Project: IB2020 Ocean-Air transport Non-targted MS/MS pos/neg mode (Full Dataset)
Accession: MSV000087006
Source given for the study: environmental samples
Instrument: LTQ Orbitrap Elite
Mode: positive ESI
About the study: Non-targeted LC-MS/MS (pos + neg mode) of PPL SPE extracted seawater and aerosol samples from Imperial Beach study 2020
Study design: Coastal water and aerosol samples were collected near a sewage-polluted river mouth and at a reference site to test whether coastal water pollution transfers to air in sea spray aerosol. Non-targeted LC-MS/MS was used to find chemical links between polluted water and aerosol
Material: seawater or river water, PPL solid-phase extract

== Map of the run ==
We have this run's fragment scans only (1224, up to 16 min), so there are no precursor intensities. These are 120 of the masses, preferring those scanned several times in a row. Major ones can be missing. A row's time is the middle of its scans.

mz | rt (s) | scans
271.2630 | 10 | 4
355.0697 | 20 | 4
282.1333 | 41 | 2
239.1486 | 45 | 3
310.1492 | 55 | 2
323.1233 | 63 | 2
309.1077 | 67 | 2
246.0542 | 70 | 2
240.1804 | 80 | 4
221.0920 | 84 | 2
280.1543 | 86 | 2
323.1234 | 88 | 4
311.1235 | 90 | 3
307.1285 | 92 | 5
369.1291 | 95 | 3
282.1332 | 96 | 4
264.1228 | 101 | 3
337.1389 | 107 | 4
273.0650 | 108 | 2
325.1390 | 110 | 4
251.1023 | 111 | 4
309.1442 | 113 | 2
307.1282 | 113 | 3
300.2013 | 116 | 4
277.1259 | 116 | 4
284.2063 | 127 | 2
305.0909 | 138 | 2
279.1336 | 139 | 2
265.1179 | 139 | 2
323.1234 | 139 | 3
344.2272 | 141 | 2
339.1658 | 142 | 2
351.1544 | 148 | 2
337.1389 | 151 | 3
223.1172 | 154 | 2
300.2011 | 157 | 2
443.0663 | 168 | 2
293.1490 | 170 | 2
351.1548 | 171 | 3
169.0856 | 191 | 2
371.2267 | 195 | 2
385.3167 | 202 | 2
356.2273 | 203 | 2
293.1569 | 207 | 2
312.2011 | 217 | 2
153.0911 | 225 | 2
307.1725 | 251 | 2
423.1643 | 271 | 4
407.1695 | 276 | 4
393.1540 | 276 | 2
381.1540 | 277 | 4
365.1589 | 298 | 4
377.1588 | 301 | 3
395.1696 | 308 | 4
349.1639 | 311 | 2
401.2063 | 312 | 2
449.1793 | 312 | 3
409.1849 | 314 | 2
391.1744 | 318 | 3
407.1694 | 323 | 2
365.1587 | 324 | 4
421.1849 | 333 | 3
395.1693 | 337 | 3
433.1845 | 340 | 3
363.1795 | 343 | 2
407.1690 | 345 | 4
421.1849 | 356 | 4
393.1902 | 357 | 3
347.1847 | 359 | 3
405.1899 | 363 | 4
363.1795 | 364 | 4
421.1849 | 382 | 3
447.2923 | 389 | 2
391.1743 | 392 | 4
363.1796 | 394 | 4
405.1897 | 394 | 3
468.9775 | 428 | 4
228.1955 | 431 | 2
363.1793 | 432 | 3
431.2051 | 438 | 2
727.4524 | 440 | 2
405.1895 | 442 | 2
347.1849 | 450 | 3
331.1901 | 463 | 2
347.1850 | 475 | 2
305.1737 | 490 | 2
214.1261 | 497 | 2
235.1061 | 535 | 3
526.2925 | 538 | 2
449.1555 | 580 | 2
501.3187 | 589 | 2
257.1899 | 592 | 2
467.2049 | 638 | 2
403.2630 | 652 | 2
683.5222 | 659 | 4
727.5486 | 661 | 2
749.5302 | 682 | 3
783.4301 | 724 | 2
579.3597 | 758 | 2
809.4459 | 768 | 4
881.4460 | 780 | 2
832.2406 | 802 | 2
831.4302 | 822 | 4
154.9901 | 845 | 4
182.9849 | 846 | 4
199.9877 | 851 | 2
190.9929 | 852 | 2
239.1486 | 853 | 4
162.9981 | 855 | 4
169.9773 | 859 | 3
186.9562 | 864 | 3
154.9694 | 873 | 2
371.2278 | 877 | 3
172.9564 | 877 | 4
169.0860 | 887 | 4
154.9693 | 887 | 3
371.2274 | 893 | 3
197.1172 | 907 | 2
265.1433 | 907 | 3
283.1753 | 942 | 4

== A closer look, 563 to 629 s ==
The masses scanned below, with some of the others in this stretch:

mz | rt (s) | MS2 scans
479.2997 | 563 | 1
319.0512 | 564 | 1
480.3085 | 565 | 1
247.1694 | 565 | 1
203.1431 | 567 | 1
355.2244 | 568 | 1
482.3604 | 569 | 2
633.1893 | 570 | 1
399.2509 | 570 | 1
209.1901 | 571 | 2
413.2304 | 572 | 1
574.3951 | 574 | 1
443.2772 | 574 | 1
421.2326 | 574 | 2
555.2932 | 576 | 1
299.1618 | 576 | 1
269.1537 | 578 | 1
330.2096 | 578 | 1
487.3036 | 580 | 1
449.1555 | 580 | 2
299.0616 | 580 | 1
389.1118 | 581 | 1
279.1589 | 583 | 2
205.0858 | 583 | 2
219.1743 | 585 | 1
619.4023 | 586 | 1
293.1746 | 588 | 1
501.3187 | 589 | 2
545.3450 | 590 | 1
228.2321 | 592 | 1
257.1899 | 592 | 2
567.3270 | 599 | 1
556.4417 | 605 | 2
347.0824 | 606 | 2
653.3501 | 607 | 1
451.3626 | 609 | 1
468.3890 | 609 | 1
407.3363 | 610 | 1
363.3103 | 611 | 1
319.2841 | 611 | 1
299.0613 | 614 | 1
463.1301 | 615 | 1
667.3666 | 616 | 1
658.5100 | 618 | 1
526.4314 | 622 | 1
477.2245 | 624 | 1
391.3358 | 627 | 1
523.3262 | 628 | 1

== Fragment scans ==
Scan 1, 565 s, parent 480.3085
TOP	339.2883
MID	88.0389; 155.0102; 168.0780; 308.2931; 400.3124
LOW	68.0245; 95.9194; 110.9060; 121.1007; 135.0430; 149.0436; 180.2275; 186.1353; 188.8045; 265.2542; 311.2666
Lipid: LPE 18:1 (C23H46NO7P, [M+H]+). Double-bond position and branching are not determined.
Fragment ions:
  88.0389 = C3H6NO2+
  155.0102 = C3H8O5P+
  168.0780 = C5H15NO3P+
  308.2931 = C20H38NO+
  339.2883 = C21H39O3+

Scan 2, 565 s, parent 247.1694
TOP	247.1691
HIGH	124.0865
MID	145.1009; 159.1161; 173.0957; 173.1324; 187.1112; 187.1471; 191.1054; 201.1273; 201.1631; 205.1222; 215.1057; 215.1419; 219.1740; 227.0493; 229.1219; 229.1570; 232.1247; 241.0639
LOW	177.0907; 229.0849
Composition C16H23O2+; not identified further. Confidence 0.99.
Fragment ions:
  145.1009 = C11H13+
  159.1161 = C12H15+ (C4H8O2 lost)
  173.0957 = C12H13O+ (C4H10O lost)
  173.1324 = C13H17+ (C3H6O2 lost)
  177.0907 = C11H13O2+ (C5H10 lost)
  187.1112 = C13H15O+ (C3H8O lost)
  187.1471 = C14H19+ (C2H4O2 lost)
  191.1054 = C12H15O2+ (C4H8 lost)
  201.1273 = C14H17O+ (C2H6O lost)
  201.1631 = C15H21+ (CH2O2 lost)
  205.1222 = C13H17O2+ (C3H6 lost)
  215.1419 = C15H19O+ (CH4O lost)
  219.1740 = C15H23O+ (CO lost)
  229.1570 = C16H21O+ (H2O lost)
  247.1691 = C16H23O2+ (precursor)

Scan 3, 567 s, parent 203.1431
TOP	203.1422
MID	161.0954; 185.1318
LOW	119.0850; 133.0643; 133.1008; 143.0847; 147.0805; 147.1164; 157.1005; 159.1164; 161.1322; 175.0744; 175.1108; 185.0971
Composition C14H19O+; not identified further. Confidence 1.00.
Fragment ions:
  119.0850 = C9H11+ (C5H8O lost)
  133.0643 = C9H9O+ (C5H10 lost)
  133.1008 = C10H13+ (C4H6O lost)
  143.0847 = C11H11+ (C3H8O lost)
  147.0805 = C10H11O+ (C4H8 lost)
  147.1164 = C11H15+ (C3H4O lost)
  157.1005 = C12H13+ (C2H6O lost)
  159.1164 = C12H15+ (C2H4O lost)
  161.0954 = C11H13O+ (C3H6 lost)
  161.1322 = C12H17+ (C2H2O lost)
  175.1108 = C12H15O+ (C2H4 lost)
  185.1318 = C14H17+ (H2O lost)
  203.1422 = C14H19O+ (precursor)

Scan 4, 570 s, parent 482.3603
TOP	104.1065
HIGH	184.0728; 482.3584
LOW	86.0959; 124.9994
Likely the lipid LPC O-16:0 (C24H52NO6P, [M+H]+). Confidence 0.84.
Fragment ions:
  86.0959 = C5H12N+
  104.1065 = C5H14NO+
  184.0728 = C5H15NO4P+
  482.3584 = C24H53NO6P+ (precursor)

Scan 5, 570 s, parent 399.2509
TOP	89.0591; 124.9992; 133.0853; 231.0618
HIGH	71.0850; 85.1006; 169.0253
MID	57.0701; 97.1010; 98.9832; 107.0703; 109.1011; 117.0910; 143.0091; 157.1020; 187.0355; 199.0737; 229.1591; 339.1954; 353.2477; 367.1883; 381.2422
[M+H]+ of C18H39O7P; a weak lead is 2-[2-(2-dodecoxyethoxy)ethoxy]ethyl dihydrogen phosphate, CCCCCCCCCCCCOCCOCCOCCOP(=O)(O)O or something close to it. Confidence 0.50. Likely class: Organic phosphoric acids and derivatives.
Structure candidates for C18H39O7P [M+H]+, most likely first:
  2-[2-(2-dodecoxyethoxy)ethoxy]ethyl dihydrogen phosphate, CCCCCCCCCCCCOCCOCCOCCOP(=O)(O)O 0.39
  something else 0.61
Fragment ions:
  57.0701 = C4H9+
  71.0850 = C5H11+
  85.1006 = C6H13+
  89.0591 = C4H9O2+
  97.1010 = C7H13+
  98.9832 = H4O4P+
  107.0703 = C4H11O3+
  109.1011 = C8H13+
  117.0910 = C6H13O2+
  124.9992 = C2H6O4P+
  133.0853 = C6H13O3+
  143.0091 = C2H8O5P+
  169.0253 = C4H10O5P+
  187.0355 = C4H12O6P+
  231.0618 = C6H16O7P+

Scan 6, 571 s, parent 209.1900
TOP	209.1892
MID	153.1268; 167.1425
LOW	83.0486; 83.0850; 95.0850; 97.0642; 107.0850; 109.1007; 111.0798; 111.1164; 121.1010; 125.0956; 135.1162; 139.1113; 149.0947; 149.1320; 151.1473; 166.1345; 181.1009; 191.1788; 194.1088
Composition C14H25O+; not identified further. Confidence 1.00. Likely class: Organooxygen compounds.
Fragment ions:
  83.0486 = C5H7O+
  83.0850 = C6H11+
  95.0850 = C7H11+
  97.0642 = C6H9O+
  107.0850 = C8H11+
  109.1007 = C8H13+
  111.0798 = C7H11O+ (C7H14 lost)
  111.1164 = C8H15+ (C6H10O lost)
  121.1010 = C9H13+ (C5H12O lost)
  125.0956 = C8H13O+ (C6H12 lost)
  135.1162 = C10H15+ (C4H10O lost)
  139.1113 = C9H15O+ (C5H10 lost)
  149.1320 = C11H17+ (C3H8O lost)
  151.1473 = C11H19+ (C3H6O lost)
  153.1268 = C10H17O+ (C4H8 lost)
  167.1425 = C11H19O+ (C3H6 lost)
  191.1788 = C14H23+ (H2O lost)
  209.1892 = C14H25O+ (precursor)

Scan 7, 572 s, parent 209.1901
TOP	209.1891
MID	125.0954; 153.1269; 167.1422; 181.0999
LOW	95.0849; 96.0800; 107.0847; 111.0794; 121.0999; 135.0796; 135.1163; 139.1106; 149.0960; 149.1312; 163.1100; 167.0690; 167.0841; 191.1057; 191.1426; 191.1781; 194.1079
Composition C14H25O+; not identified further.

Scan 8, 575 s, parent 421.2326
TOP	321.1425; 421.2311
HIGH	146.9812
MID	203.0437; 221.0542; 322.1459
Appears at about the same time as scan 5, and together they fit one molecule, C18H39O7P, as [M+H]+ there and [M+Na]+ here. The ion is then C18H39NaO7P+.
Structure candidates for C18H39O7P [M+Na]+, most likely first:
  Tri(butoxyethyl)phosphate, CCCCOCCOP(=O)(OCCOCCCC)OCCOCCCC 0.17
  something else 0.83
Fragment ions:
  146.9812 = C2H5NaO4P+
  203.0437 = C6H13NaO4P+
  221.0542 = C6H15NaO5P+
  321.1425 = C12H27NaO6P+
  421.2311 = C18H39NaO7P+ (precursor)

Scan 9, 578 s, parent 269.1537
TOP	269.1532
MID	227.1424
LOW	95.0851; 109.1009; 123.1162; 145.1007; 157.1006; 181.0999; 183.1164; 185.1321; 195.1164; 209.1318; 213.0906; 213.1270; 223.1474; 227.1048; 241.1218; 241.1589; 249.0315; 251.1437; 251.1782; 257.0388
Composition C18H21O2+; not identified further. Confidence 0.98.
Fragment ions:
  95.0851 = C7H11+
  109.1009 = C8H13+
  123.1162 = C9H15+
  145.1007 = C11H13+
  157.1006 = C12H13+
  181.0999 = C14H13+ (C4H8O2 lost)
  183.1164 = C14H15+ (C4H6O2 lost)
  185.1321 = C14H17+ (C4H4O2 lost)
  195.1164 = C15H15+ (C3H6O2 lost)
  209.1318 = C16H17+ (C2H4O2 lost)
  213.0906 = C14H13O2+ (C4H8 lost)
  213.1270 = C15H17O+ (C3H4O lost)
  223.1474 = C17H19+ (CH2O2 lost)
  227.1048 = C15H15O2+ (C3H6 lost)
  227.1424 = C16H19O+ (C2H2O lost)
  241.1218 = C16H17O2+ (C2H4 lost)
  269.1532 = C18H21O2+ (precursor)

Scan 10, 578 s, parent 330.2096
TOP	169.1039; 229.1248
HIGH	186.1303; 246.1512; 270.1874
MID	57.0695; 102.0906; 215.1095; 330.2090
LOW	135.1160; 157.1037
Ion C17H32NO3S+, likely [M+H]+ of C17H31NO3S; structure open. Confidence 0.92. Likely class: Carboxylic acids and derivatives.
Fragment ions:
  57.0695 = C4H9+
  102.0906 = C5H12NO+
  135.1160 = C10H15+
  169.1039 = C10H17S+
  186.1303 = C10H20NS+
  215.1095 = C11H19O2S+
  229.1248 = C12H21O2S+
  246.1512 = C12H24NO2S+ (C5H8O lost)
  270.1874 = C15H28NOS+ (C2H4O2 lost)
  330.2090 = C17H32NO3S+ (precursor)

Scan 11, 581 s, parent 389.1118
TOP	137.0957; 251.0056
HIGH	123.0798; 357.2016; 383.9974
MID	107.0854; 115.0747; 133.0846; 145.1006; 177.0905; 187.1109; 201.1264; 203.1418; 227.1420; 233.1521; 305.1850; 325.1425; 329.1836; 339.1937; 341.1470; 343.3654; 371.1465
By mass alone: 145.1006 C11H13+, 137.0957 C9H13O+, 123.0798 C8H11O+, 115.0747 C6H11O2+, 107.0854 C8H11+. No formula scored well. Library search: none.

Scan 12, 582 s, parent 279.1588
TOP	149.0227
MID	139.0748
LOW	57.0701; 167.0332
Ion C16H23O4+, likely [M+H]+ of C16H22O4; structure open. Confidence 0.84.
Fragment ions:
  139.0748 = C8H11O2+
  149.0227 = C8H5O3+

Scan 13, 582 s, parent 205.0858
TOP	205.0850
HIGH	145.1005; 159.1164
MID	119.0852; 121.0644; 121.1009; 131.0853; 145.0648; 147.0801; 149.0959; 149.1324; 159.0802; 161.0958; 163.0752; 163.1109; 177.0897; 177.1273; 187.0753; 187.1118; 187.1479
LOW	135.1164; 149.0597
Composition C12H13O3+; not identified further. Confidence 0.98.
Fragment ions:
  119.0852 = C9H11+ (C3H2O3 lost)
  121.0644 = C8H9O+ (C4H4O2 lost)
  121.1009 = C9H13+ (C3O3 lost)
  131.0853 = C10H11+ (C2H2O3 lost)
  145.0648 = C10H9O+ (C2H4O2 lost)
  147.0801 = C10H11O+ (C2H2O2 lost)
  149.0597 = C9H9O2+ (C3H4O lost)
  149.0959 = C10H13O+ (C2O2 lost)
  159.0802 = C11H11O+ (CH2O2 lost)
  161.0958 = C11H13O+ (CO2 lost)
  163.0752 = C10H11O2+ (C2H2O lost)
  177.0897 = C11H13O2+ (CO lost)
  187.0753 = C12H11O2+ (H2O lost)
  205.0850 = C12H13O3+ (precursor)

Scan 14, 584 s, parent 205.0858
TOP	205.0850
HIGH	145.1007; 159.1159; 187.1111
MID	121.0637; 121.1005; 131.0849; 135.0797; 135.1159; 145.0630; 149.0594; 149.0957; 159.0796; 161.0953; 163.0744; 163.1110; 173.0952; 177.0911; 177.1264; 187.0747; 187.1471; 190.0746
Composition C12H13O3+; not identified further.

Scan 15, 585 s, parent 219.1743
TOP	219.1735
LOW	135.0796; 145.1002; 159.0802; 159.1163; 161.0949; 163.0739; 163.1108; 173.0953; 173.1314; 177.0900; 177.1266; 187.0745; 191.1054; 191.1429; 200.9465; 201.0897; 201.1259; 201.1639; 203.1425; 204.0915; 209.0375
Composition C15H23O+; not identified further. Confidence 0.98.
Fragment ions:
  135.0796 = C9H11O+ (C6H12 lost)
  145.1002 = C11H13+ (C4H10O lost)
  159.1163 = C12H15+ (C3H8O lost)
  161.0949 = C11H13O+ (C4H10 lost)
  163.1108 = C11H15O+ (C4H8 lost)
  173.1314 = C13H17+ (C2H6O lost)
  177.1266 = C12H17O+ (C3H6 lost)
  191.1429 = C13H19O+ (C2H4 lost)
  203.1425 = C14H19O+ (CH4 lost)
  219.1735 = C15H23O+ (precursor)

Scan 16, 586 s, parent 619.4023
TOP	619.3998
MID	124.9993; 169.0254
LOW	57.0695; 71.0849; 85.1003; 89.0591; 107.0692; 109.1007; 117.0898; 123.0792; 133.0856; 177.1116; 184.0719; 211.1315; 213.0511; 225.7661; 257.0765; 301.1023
Ion C30H60NaO11+, likely [M+Na]+ of C30H60O11; structure open. This ion alone may not settle the call. Confidence 0.90.
Fragment ions:
  57.0695 = C4H9+
  71.0849 = C5H11+
  85.1003 = C6H13+
  89.0591 = C4H9O2+
  107.0692 = C4H11O3+
  109.1007 = C8H13+
  117.0898 = C6H13O2+
  123.0792 = C8H11O+
  133.0856 = C6H13O3+
  177.1116 = C8H17O4+
  211.1315 = C12H19O3+
  619.3998 = C30H60NaO11+ (precursor)

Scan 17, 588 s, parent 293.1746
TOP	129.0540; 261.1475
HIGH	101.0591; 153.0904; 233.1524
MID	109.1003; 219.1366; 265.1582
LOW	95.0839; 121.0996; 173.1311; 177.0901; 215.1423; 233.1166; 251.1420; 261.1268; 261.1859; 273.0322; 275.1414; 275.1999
Ion C17H25O4+, likely [M+H]+ of C17H24O4; structure open. Confidence 0.94.
Structure candidates for C17H24O4 [M+H]+, most likely first:
  COC(=O)CCCC(=O)c1cc(C(C)C)c(OC)cc1C 0.11
  methyl 5-(4-ethoxy-2,3,6-trimethylphenyl)-5-oxopentanoate, CCOc1cc(C)c(C(=O)CCCC(=O)OC)c(C)c1C 0.06
  something else 0.83
Fragment ions:
  101.0591 = C5H9O2+
  109.1003 = C8H13+
  129.0540 = C6H9O3+
  153.0904 = C9H13O2+
  219.1366 = C14H19O2+ (C3H6O2 lost)
  233.1524 = C15H21O2+ (C2H4O2 lost)
  261.1475 = C16H21O3+ (CH4O lost)

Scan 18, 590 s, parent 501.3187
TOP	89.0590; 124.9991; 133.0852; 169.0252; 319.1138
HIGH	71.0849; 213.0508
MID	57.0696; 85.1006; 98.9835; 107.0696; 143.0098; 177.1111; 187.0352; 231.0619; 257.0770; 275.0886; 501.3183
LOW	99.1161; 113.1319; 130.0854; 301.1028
[M+H]+ of C23H49O9P; a weak lead is CCCCCCCCCCCCCOCCOCCOCCOCCOCCOP(=O)(O)O or something close to it. Confidence 0.51. Likely class: Organic phosphoric acids and derivatives.
Structure candidates for C23H49O9P [M+H]+, most likely first:
  CCCCCCCCCCCCCOCCOCCOCCOCCOCCOP(=O)(O)O 0.21
  something else 0.79
Fragment ions:
  57.0696 = C4H9+
  71.0849 = C5H11+
  85.1006 = C6H13+
  89.0590 = C4H9O2+
  98.9835 = H4O4P+
  107.0696 = C4H11O3+
  124.9991 = C2H6O4P+
  133.0852 = C6H13O3+
  143.0098 = C2H8O5P+
  169.0252 = C4H10O5P+
  177.1111 = C8H17O4+
  187.0352 = C4H12O6P+
  213.0508 = C6H14O6P+
  231.0619 = C6H16O7P+
  257.0770 = C8H18O7P+
  275.0886 = C8H20O8P+
  301.1028 = C10H22O8P+
  319.1138 = C10H24O9P+
  501.3183 = C23H50O9P+ (precursor)

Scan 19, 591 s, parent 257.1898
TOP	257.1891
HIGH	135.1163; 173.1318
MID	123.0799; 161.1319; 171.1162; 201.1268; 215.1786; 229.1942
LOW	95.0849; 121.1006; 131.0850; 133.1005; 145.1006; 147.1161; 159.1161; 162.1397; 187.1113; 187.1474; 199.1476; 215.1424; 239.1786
Composition C18H25O+; not identified further. Confidence 1.00.
Fragment ions:
  95.0849 = C7H11+
  121.1006 = C9H13+
  123.0799 = C8H11O+
  131.0850 = C10H11+
  133.1005 = C10H13+
  135.1163 = C10H15+
  145.1006 = C11H13+
  147.1161 = C11H15+
  159.1161 = C12H15+ (C6H10O lost)
  161.1319 = C12H17+ (C6H8O lost)
  162.1397 = C12H18+•
  171.1162 = C13H15+ (C5H10O lost)
  173.1318 = C13H17+ (C5H8O lost)
  187.1113 = C13H15O+ (C5H10 lost)
  187.1474 = C14H19+ (C4H6O lost)
  199.1476 = C15H19+ (C3H6O lost)
  201.1268 = C14H17O+ (C4H8 lost)
  215.1424 = C15H19O+ (C3H6 lost)
  215.1786 = C16H23+ (C2H2O lost)
  229.1942 = C17H25+ (CO lost)
  239.1786 = C18H23+ (H2O lost)
  257.1891 = C18H25O+ (precursor)

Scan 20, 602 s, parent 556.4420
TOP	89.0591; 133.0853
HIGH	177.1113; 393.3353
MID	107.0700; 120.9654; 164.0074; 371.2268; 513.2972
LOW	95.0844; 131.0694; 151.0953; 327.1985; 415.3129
Likely Octaethylene glycol monododecyl ether, CCCCCCCCCCCCOCCOCCOCCOCCOCCOCCOCCOCCO or a close isomer (C28H58O9, [M+NH4]+). Confidence 0.71. Likely class: Organooxygen compounds.
Fragment ions:
  89.0591 = C4H9O2+
  107.0700 = C4H11O3+
  131.0694 = C6H11O3+
  133.0853 = C6H13O3+
  151.0953 = C6H15O4+
  177.1113 = C8H17O4+
  371.2268 = C16H35O9+
  393.3353 = C25H45O3+

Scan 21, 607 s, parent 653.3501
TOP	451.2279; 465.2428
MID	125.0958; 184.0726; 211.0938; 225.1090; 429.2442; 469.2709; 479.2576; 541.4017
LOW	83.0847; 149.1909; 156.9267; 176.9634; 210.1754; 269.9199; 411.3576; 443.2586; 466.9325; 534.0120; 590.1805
Ion C32H54NaO12+, likely [M+Na]+ of C32H54O12; structure open. Confidence 0.95.
Fragment ions:
  125.0958 = C8H13O+
  211.0938 = C9H16NaO4+
  225.1090 = C10H18NaO4+
  429.2442 = C20H38NaO8+
  451.2279 = C22H36NaO8+
  465.2428 = C23H38NaO8+

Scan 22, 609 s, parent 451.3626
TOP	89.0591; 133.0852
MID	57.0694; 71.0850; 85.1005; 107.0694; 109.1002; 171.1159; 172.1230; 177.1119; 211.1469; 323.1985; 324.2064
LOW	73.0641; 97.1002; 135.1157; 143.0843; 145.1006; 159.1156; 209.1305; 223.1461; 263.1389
Ion C24H51O7+, likely [M+H]+ of C24H50O7; structure open. Confidence 0.77.
Structure candidates for C24H50O7 [M+H]+, most likely first:
  Hexaethylene glycol monododecyl ether, CCCCCCCCCCCCOCCOCCOCCOCCOCCOCCO 0.46
  CCCCCCCCCCCCC(O)COCCOCCOCCOCCOCCO 0.03
  something else 0.51
Fragment ions:
  57.0694 = C4H9+
  71.0850 = C5H11+
  73.0641 = C4H9O+
  85.1005 = C6H13+
  107.0694 = C4H11O3+
  109.1002 = C8H13+
  143.0843 = C11H11+
  145.1006 = C11H13+
  159.1156 = C12H15+
  171.1159 = C13H15+
  211.1469 = C16H19+

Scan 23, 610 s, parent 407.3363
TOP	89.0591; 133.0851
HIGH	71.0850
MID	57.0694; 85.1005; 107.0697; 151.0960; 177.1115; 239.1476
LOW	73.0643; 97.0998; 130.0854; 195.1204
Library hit: Laureth-5; C22H46O6; [M+H]+; CCCCCCCCCCCCOCCOCCOCCOCCOCCO. Chain isomers are possible.
Fragment ions:
  57.0694 = C4H9+
  71.0850 = C5H11+
  73.0643 = C4H9O+
  85.1005 = C6H13+
  97.0998 = C7H13+
  151.0960 = C6H15O4+
  239.1476 = C10H23O6+

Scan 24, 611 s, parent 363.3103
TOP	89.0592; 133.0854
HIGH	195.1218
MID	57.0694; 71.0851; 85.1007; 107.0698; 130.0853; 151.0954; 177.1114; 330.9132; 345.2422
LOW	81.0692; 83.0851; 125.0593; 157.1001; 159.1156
[M+H]+ of C20H42O5. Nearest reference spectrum 3,6,9,12-Tetraoxatetracosan-1-ol, CCCCCCCCCCCCOCCOCCOCCOCCO; the fit is partial, so an isomer is as likely. Chain, branch and double-bond positions are not determined.
Fragment ions:
  57.0694 = C4H9+
  71.0851 = C5H11+
  83.0851 = C6H11+
  85.1007 = C6H13+
  107.0698 = C4H11O3+
  151.0954 = C6H15O4+
  195.1218 = C8H19O5+

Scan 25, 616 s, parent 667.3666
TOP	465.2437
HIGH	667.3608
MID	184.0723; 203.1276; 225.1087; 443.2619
Ion C33H56NaO12+, likely [M+Na]+ of C33H56O12; structure open. Confidence 0.98.
Structure candidates for C33H56O12 [M+Na]+, most likely first:
  COC(=O)CCCCCCCC(=O)OCC(COC(=O)CCCCCCCC(=O)OC)OC(=O)CCCCCCCC(=O)OC (in silico) 0.20
  something else 0.80
Fragment ions:
  203.1276 = C10H19O4+
  225.1087 = C10H18NaO4+
  443.2619 = C23H39O8+
  465.2437 = C23H38NaO8+
  667.3608 = C33H56NaO12+ (precursor)

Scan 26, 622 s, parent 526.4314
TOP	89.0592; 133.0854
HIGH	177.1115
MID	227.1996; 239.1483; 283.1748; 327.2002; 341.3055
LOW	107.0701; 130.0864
Ion C27H60NO8+, likely [M+NH4]+ of C27H56O8; structure open. Confidence 0.98.
Structure candidates for C27H56O8 [M+NH4]+, most likely first:
  CCCCCCCCCCCCCOCCOCCOCCOCCOCCOCCOCCO 0.19
  CCCCCCCCCCCC(C)OCCOCCOCCOCCOCCOCCOCCO (in silico) 0.10
  something else 0.71
Fragment ions:
  107.0701 = C4H11O3+
  227.1996 = C14H27O2+
  239.1483 = C10H23O6+
  283.1748 = C12H27O7+
  327.2002 = C14H31O8+

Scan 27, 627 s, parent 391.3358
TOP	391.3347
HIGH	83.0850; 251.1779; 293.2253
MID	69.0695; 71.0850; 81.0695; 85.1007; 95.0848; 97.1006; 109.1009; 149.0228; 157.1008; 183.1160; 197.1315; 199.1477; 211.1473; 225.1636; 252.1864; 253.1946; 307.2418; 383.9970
Composition C29H43+; not identified further. Confidence 0.99. Likely class: Steroids and steroid derivatives.
Structure candidates for C29H46O2 [M+H-2H2O]+, most likely first:
  CCC(C=CC(C)C1CC=C2C3=C(CCC21C)C1(C)CCC(O)CC1(O)CC3)C(C)C 0.10
  something else 0.90
Fragment ions:
  69.0695 = C5H9+
  71.0850 = C5H11+
  81.0695 = C6H9+
  83.0850 = C6H11+
  85.1007 = C6H13+
  95.0848 = C7H11+
  97.1006 = C7H13+
  109.1009 = C8H13+
  157.1008 = C12H13+
  183.1160 = C14H15+
  197.1315 = C15H17+
  199.1477 = C15H19+
  211.1473 = C16H19+
  225.1636 = C17H21+
  251.1779 = C19H23+
  252.1864 = C19H24+•
  253.1946 = C19H25+
  293.2253 = C22H29+ (C7H14 lost)
  391.3347 = C29H43+ (precursor)

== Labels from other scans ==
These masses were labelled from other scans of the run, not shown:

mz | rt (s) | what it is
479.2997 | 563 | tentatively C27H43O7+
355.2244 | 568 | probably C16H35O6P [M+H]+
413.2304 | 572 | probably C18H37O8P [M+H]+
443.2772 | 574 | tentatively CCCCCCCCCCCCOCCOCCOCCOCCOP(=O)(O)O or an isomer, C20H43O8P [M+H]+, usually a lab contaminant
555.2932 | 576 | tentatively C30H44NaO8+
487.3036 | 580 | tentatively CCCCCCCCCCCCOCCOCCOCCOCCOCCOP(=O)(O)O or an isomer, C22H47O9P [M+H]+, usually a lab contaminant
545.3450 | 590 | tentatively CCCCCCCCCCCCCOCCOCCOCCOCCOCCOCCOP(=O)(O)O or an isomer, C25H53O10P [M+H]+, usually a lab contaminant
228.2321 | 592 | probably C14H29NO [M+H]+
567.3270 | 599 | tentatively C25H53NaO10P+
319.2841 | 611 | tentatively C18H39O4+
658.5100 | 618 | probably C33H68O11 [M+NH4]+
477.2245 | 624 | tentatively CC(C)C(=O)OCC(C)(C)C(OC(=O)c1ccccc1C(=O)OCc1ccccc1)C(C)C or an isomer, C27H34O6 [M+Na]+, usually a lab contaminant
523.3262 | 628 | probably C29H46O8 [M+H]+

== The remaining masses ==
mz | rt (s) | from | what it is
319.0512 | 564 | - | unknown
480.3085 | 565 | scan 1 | LPE 18:1, C23H46NO7P [M+H]+
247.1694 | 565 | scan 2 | C16H23O2+
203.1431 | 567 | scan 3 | C14H19O+
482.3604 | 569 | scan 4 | likely LPC O-16:0, C24H52NO6P [M+H]+
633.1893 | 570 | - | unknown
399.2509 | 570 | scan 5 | tentatively 2-[2-(2-dodecoxyethoxy)ethoxy]ethyl dihydrogen phosphate or an isomer, C18H39O7P [M+H]+, usually a lab contaminant
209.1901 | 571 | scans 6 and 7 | C14H25O+
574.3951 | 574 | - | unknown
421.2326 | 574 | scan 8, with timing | probably [M+Na]+ of the molecule that gives 399.2509 (C18H39O7P), usually a lab contaminant
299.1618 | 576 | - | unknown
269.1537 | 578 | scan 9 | C18H21O2+
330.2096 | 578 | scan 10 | probably C17H31NO3S [M+H]+
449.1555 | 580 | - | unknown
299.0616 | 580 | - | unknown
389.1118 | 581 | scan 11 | unknown
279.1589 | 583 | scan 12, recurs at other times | probably C16H22O4 [M+H]+ (perhaps background, or a peak's tail)
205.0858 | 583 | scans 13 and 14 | C12H13O3+
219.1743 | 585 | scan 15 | C15H23O+
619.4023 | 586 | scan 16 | probably C30H60O11 [M+Na]+
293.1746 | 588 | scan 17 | probably C17H24O4 [M+H]+
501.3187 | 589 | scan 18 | tentatively CCCCCCCCCCCCCOCCOCCOCCOCCOCCOP(=O)(O)O or an isomer, C23H49O9P [M+H]+, usually a lab contaminant
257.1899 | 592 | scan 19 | C18H25O+
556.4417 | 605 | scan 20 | likely Octaethylene glycol monododecyl ether or an isomer, C28H58O9 [M+NH4]+, usually a lab contaminant
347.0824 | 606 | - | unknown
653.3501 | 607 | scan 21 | probably C32H54O12 [M+Na]+
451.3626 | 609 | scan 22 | probably C24H50O7 [M+H]+
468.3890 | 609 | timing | probably [M+NH4]+ of the molecule that gives 451.3626 (C24H50O7)
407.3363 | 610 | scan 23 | putatively Laureth-5 or an isomer, C22H46O6 [M+H]+, usually a lab contaminant
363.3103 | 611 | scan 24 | tentatively 3,6,9,12-Tetraoxatetracosan-1-ol or an isomer, C20H42O5 [M+H]+, usually a lab contaminant
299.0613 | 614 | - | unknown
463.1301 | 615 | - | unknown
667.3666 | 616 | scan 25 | probably C33H56O12 [M+Na]+
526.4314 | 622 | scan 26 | probably C27H56O8 [M+NH4]+
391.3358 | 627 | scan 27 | C29H43+

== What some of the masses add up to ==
- At 570 s, 2 masses probably come from one molecule, tentatively 2-[2-(2-dodecoxyethoxy)ethoxy]ethyl dihydrogen phosphate or an isomer (C18H39O7P), usually a lab contaminant: 399.2509 [M+H]+ and 421.2326 [M+Na]+.
- At 609 s, 2 masses probably come from one molecule, C24H50O7: 451.3626 [M+H]+ and 468.3890 [M+NH4]+.